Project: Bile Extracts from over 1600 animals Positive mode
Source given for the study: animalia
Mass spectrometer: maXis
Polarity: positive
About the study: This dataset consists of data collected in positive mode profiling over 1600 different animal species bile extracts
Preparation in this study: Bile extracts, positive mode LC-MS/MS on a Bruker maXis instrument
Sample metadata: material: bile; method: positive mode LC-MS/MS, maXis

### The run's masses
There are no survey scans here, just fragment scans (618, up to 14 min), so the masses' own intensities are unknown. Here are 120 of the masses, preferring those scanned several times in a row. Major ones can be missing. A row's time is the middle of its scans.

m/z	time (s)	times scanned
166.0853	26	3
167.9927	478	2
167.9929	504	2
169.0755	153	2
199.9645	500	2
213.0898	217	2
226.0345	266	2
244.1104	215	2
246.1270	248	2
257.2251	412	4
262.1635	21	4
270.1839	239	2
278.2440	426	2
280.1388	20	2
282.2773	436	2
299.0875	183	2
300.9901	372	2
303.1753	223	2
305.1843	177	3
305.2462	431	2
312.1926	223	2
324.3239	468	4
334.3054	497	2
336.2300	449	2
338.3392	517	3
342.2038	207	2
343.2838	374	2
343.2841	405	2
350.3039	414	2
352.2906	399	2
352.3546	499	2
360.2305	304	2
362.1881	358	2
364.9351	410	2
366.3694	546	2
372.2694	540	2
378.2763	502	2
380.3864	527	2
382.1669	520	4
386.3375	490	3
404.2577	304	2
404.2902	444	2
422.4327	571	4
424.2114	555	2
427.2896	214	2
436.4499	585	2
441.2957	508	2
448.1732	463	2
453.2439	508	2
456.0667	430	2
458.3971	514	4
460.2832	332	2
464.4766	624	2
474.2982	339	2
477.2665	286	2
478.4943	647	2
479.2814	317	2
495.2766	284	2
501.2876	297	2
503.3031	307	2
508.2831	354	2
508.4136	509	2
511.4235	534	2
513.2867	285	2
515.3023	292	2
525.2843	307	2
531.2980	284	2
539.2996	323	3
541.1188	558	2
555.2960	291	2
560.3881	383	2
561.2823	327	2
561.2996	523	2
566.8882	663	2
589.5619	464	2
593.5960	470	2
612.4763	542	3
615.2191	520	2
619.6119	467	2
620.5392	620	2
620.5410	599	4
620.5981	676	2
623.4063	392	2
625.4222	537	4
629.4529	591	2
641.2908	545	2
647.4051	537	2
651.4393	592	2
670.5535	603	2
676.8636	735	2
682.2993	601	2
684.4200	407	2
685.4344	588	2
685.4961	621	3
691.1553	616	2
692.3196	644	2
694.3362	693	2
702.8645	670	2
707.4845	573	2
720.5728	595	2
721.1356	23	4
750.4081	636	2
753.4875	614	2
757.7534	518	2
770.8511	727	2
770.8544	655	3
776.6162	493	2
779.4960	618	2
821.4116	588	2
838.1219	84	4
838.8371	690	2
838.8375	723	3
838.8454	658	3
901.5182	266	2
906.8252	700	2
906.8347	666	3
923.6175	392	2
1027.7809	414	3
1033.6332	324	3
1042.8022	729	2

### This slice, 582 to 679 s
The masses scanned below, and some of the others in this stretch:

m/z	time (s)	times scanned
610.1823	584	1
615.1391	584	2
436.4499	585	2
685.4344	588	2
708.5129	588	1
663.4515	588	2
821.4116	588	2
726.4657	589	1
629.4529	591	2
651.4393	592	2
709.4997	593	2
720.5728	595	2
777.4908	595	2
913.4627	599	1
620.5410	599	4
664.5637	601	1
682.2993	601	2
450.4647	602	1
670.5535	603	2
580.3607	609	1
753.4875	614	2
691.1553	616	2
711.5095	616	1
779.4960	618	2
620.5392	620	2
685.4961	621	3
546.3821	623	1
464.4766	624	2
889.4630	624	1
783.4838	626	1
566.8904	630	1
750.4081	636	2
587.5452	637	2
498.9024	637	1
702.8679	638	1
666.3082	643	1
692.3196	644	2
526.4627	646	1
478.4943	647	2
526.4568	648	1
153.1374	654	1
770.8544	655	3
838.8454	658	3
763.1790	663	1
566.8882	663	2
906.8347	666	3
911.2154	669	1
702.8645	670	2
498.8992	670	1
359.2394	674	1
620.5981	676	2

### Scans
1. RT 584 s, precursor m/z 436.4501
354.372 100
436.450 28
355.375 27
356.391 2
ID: Ion C29H58NO+, likely [M+H]+ of C29H57NO; structure open.
Ranked candidates for C29H57NO [M+H]+: 0.10 N-cyclohexyl-N-methyldocosanamide, CCCCCCCCCCCCCCCCCCCCCC(=O)N(C)C1CCCCC1; 0.08 CCCCCCCCCCCCCCCCCCCCCCC(=O)NC1CCCCC1 (in silico); 0.82 none of these
Fragment ions: 354.372 = C23H48NO+ loss of C6H10; 436.450 = precursor

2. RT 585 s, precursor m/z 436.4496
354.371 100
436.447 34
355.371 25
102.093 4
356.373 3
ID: Ion formula C29H58NO+; adduct and structure open.
Ranked candidates for C29H57NO [M+H]+: 0.12 N-cyclohexyl-N-methyldocosanamide, CCCCCCCCCCCCCCCCCCCCCC(=O)N(C)C1CCCCC1; 0.08 CCCCCCCCCCCCCCCCCCCCCCC(=O)NC1CCCCC1 (in silico); 0.80 none of these
Fragment ions: 354.371 = C23H48NO+ loss of C6H10; 436.447 = precursor

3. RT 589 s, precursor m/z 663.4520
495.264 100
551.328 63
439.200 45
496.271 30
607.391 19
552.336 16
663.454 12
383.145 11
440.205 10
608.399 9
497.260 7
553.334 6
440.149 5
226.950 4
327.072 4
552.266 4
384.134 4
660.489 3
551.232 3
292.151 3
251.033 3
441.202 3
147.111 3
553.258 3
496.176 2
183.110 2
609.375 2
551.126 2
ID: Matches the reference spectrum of Tris(2,4-di-tert-butylphenyl)phosphate. Formula C42H63O4P, ion [M+H]+, structure CC(C)(C)c1ccc(OP(=O)(Oc2ccc(C(C)(C)C)cc2C(C)(C)C)Oc2ccc(C(C)(C)C)cc2C(C)(C)C)c(C(C)(C)C)c1. Compound class: Organic acids and derivatives > Organic phosphoric acids and derivatives.
Fragment ions: 439.200 = C26H32O4P+; 495.264 = C30H40O4P+; 551.328 = C34H48O4P+; 607.391 = C38H56O4P+ loss of C4H8; 663.454 = precursor

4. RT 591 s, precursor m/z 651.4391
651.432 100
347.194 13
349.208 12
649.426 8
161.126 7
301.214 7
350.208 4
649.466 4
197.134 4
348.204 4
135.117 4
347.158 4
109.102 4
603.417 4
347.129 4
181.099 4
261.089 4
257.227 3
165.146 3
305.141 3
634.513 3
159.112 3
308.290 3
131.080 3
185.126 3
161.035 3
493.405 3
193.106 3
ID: Fragments with one fitting formula: 131.080 C5H11N2O2+, 109.102 C8H13+. No confident formula. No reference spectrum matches.

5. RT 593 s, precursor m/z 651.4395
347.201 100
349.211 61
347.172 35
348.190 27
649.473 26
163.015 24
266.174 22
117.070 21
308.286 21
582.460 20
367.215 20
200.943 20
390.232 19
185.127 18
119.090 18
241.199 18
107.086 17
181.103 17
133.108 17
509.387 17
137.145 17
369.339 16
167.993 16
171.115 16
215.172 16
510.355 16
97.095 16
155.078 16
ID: Fragments with one fitting formula: 117.070 C9H9+, 107.086 C8H11+. No confident formula. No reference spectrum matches.

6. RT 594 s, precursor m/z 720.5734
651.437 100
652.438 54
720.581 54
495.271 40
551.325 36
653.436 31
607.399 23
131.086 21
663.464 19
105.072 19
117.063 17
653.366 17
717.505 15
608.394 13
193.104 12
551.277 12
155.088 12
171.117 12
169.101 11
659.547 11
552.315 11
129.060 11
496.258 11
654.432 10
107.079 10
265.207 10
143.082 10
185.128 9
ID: Fragments with one fitting formula: 169.101 C13H13+, 131.086 C10H11+. No confident formula. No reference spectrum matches.

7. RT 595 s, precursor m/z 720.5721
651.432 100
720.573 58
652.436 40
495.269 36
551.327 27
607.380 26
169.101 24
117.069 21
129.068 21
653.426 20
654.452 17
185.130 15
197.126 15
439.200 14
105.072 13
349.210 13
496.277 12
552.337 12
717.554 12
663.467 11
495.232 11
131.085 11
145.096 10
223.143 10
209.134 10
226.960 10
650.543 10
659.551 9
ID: Fragments with one fitting formula: 169.101 C13H13+, 145.096 C6H13N2O2+. No confident formula. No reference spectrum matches.

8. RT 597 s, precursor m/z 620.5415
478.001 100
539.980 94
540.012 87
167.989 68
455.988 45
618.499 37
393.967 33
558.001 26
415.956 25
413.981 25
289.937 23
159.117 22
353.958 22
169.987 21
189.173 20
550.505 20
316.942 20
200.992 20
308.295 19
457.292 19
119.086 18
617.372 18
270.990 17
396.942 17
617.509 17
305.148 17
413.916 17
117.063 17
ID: Fragments with one fitting formula: 159.117 C12H15+, 119.086 C9H11+. No confident formula. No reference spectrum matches.

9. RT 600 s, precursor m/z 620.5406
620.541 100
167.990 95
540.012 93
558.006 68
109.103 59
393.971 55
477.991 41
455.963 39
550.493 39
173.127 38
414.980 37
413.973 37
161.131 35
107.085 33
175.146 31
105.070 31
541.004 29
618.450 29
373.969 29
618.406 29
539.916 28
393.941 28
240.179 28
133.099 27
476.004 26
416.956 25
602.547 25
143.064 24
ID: Fragments with one fitting formula: 105.070 C8H9+. No confident formula. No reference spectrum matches.

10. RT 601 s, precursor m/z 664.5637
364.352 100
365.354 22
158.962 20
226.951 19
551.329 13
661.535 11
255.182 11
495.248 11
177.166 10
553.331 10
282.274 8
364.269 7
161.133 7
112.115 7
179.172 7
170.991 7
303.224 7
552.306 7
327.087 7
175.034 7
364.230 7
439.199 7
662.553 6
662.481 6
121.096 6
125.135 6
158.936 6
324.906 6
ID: Fragments with one fitting formula: 161.133 C12H17+, 121.096 C4H13N2O2+. No confident formula. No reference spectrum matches.

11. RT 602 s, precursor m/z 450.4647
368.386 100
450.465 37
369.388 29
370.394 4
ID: Ion C30H60NO+, likely [M+H]+ of C30H59NO; structure open.
Ranked candidates for C30H59NO [M+H]+: 0.10 CCCCCCCCCCCCCCCCCCCCCCCC(=O)NC1CCCCC1 (in silico); 0.90 none of these
Fragment ions: 368.386 = C24H50NO+ loss of C6H10; 450.465 = precursor

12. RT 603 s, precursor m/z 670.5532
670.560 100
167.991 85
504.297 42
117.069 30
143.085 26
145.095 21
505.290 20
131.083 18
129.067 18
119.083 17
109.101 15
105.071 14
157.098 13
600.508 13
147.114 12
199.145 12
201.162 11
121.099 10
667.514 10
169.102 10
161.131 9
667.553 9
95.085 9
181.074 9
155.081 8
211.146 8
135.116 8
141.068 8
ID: Fragments with one fitting formula: 105.071 C8H9+, 95.085 C7H11+. No confident formula. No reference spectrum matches.

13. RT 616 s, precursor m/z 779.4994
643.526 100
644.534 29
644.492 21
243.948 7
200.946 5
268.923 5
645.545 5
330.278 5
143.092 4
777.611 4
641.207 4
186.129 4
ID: Best ion formula, uncertain: C42H77KO8P+. Another ion of the same compound would help confirm this.
Fragment ions: 645.545 = C41H73O5+

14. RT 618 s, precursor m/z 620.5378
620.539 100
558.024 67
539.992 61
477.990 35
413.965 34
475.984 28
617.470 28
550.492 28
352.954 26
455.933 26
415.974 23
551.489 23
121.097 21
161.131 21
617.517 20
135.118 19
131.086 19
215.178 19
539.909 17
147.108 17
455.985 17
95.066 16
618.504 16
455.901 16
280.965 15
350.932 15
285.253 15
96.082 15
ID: Fragments with one fitting formula: 135.118 C10H15+, 131.086 C10H11+, 96.082 C6H10N+. No confident formula. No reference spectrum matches.

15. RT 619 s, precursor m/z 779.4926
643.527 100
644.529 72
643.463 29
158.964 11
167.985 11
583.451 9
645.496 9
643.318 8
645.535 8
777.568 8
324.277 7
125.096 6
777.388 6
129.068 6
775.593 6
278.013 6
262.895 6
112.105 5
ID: Best ion formula, uncertain: C42H77KO8P+. Another ion of the same compound would help confirm this.
Fragment ions: 125.096 = C8H13O+; 129.068 = C10H9+

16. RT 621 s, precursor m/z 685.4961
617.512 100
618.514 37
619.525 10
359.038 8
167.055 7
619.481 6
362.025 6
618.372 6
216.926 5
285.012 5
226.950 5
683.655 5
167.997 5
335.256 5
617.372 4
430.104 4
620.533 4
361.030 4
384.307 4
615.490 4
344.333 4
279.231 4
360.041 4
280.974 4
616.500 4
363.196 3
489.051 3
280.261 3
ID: Likely siloxane background ion. This scan alone may not settle the call.

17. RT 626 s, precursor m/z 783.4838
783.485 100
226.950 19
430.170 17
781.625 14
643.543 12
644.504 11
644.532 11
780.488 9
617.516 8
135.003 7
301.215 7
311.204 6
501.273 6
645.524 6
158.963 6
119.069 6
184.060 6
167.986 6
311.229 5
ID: Best ion formula, uncertain: C44H73NaO8P+. Another ion of the same compound would help confirm this.

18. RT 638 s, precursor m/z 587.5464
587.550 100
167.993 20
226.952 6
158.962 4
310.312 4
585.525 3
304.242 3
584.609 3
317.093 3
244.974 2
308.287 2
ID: Likely inorganic or metal-containing ion. This scan alone may not settle the call.

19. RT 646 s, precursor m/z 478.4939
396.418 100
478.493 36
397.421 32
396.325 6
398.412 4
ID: Best ion formula, uncertain: C32H64NO+. Class: Fatty Acyls.
Ranked candidates for C32H63NO [M+H]+: 0.10 CCCCCCCCCCCCCCCCCCCCCCCCCC(=O)NC1CCCCC1 (in silico); 0.90 none of these
Fragment ions: 396.418 = C26H54NO+ loss of C6H10; 478.493 = precursor

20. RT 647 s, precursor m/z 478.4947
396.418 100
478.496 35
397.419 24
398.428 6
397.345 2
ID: Ion C32H64NO+, likely [M+H]+ of C32H63NO; structure open.
Fragment ions: 396.418 = C26H54NO+ loss of C6H10; 478.496 = precursor

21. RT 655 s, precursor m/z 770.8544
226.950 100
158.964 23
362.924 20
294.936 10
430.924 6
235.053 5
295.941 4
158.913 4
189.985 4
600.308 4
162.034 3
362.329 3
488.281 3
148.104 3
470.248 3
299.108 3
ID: Likely salt cluster ion.

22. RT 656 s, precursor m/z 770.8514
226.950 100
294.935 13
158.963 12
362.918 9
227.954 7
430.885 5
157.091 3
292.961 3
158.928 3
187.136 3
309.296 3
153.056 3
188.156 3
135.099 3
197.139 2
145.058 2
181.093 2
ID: Likely salt cluster ion.

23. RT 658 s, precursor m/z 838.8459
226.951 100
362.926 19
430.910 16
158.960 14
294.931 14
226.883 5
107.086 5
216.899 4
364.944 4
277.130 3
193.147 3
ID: Reads as salt cluster ion (C12H8O20F6Na11+).

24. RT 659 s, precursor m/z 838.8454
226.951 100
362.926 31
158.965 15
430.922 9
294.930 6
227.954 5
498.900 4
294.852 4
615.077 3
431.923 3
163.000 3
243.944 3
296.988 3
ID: Reads as salt cluster ion (C12H8O20F6Na11+).

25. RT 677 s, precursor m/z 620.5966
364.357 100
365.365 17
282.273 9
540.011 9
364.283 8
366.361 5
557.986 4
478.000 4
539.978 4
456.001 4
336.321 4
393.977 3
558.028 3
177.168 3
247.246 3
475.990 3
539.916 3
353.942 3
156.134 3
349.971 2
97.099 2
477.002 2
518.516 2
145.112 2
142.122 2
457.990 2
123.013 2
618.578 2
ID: Best ion formula, uncertain: C40H78NO3+. Another ion of the same compound would help confirm this.
Fragment ions: 364.357 = C24H46NO+

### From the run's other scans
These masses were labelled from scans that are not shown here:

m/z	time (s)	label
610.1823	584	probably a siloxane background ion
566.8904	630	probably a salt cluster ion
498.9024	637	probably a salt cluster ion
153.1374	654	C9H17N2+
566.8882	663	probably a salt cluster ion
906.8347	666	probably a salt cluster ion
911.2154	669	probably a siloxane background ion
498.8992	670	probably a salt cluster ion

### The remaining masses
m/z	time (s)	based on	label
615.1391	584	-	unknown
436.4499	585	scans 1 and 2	probably C29H57NO [M+H]+
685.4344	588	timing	probably [M+Na]+ of the molecule that gives 663.4515 (putatively Tris(2,4-di-tert-butylphenyl)phosphate), usually a lab contaminant
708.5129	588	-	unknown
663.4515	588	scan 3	putatively Tris(2,4-di-tert-butylphenyl)phosphate, C42H63O4P [M+H]+, usually a lab contaminant
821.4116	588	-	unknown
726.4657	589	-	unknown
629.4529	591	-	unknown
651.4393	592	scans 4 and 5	unknown
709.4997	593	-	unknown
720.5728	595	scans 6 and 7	unknown
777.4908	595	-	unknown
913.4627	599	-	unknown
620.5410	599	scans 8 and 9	unknown
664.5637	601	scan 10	unknown
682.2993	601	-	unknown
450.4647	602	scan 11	probably C30H59NO [M+H]+
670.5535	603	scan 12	unknown
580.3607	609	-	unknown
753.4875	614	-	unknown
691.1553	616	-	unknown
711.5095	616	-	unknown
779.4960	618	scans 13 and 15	tentatively C42H77KO8P+
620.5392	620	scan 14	unknown
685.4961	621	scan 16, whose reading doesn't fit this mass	unknown
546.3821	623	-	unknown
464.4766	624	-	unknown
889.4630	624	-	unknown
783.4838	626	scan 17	tentatively C44H73NaO8P+
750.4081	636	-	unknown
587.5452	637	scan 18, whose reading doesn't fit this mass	unknown
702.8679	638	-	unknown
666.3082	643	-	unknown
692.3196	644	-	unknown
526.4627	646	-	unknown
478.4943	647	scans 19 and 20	probably C32H63NO [M+H]+
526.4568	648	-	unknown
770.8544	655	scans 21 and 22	probably a salt cluster ion
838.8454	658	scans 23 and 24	probably a salt cluster ion
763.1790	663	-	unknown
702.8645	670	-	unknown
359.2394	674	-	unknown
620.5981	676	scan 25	tentatively C40H78NO3+

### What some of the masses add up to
- At 588 s, 2 masses probably come from one molecule, putatively Tris(2,4-di-tert-butylphenyl)phosphate (C42H63O4P), usually a lab contaminant: 663.4515 [M+H]+ and 685.4344 [M+Na]+.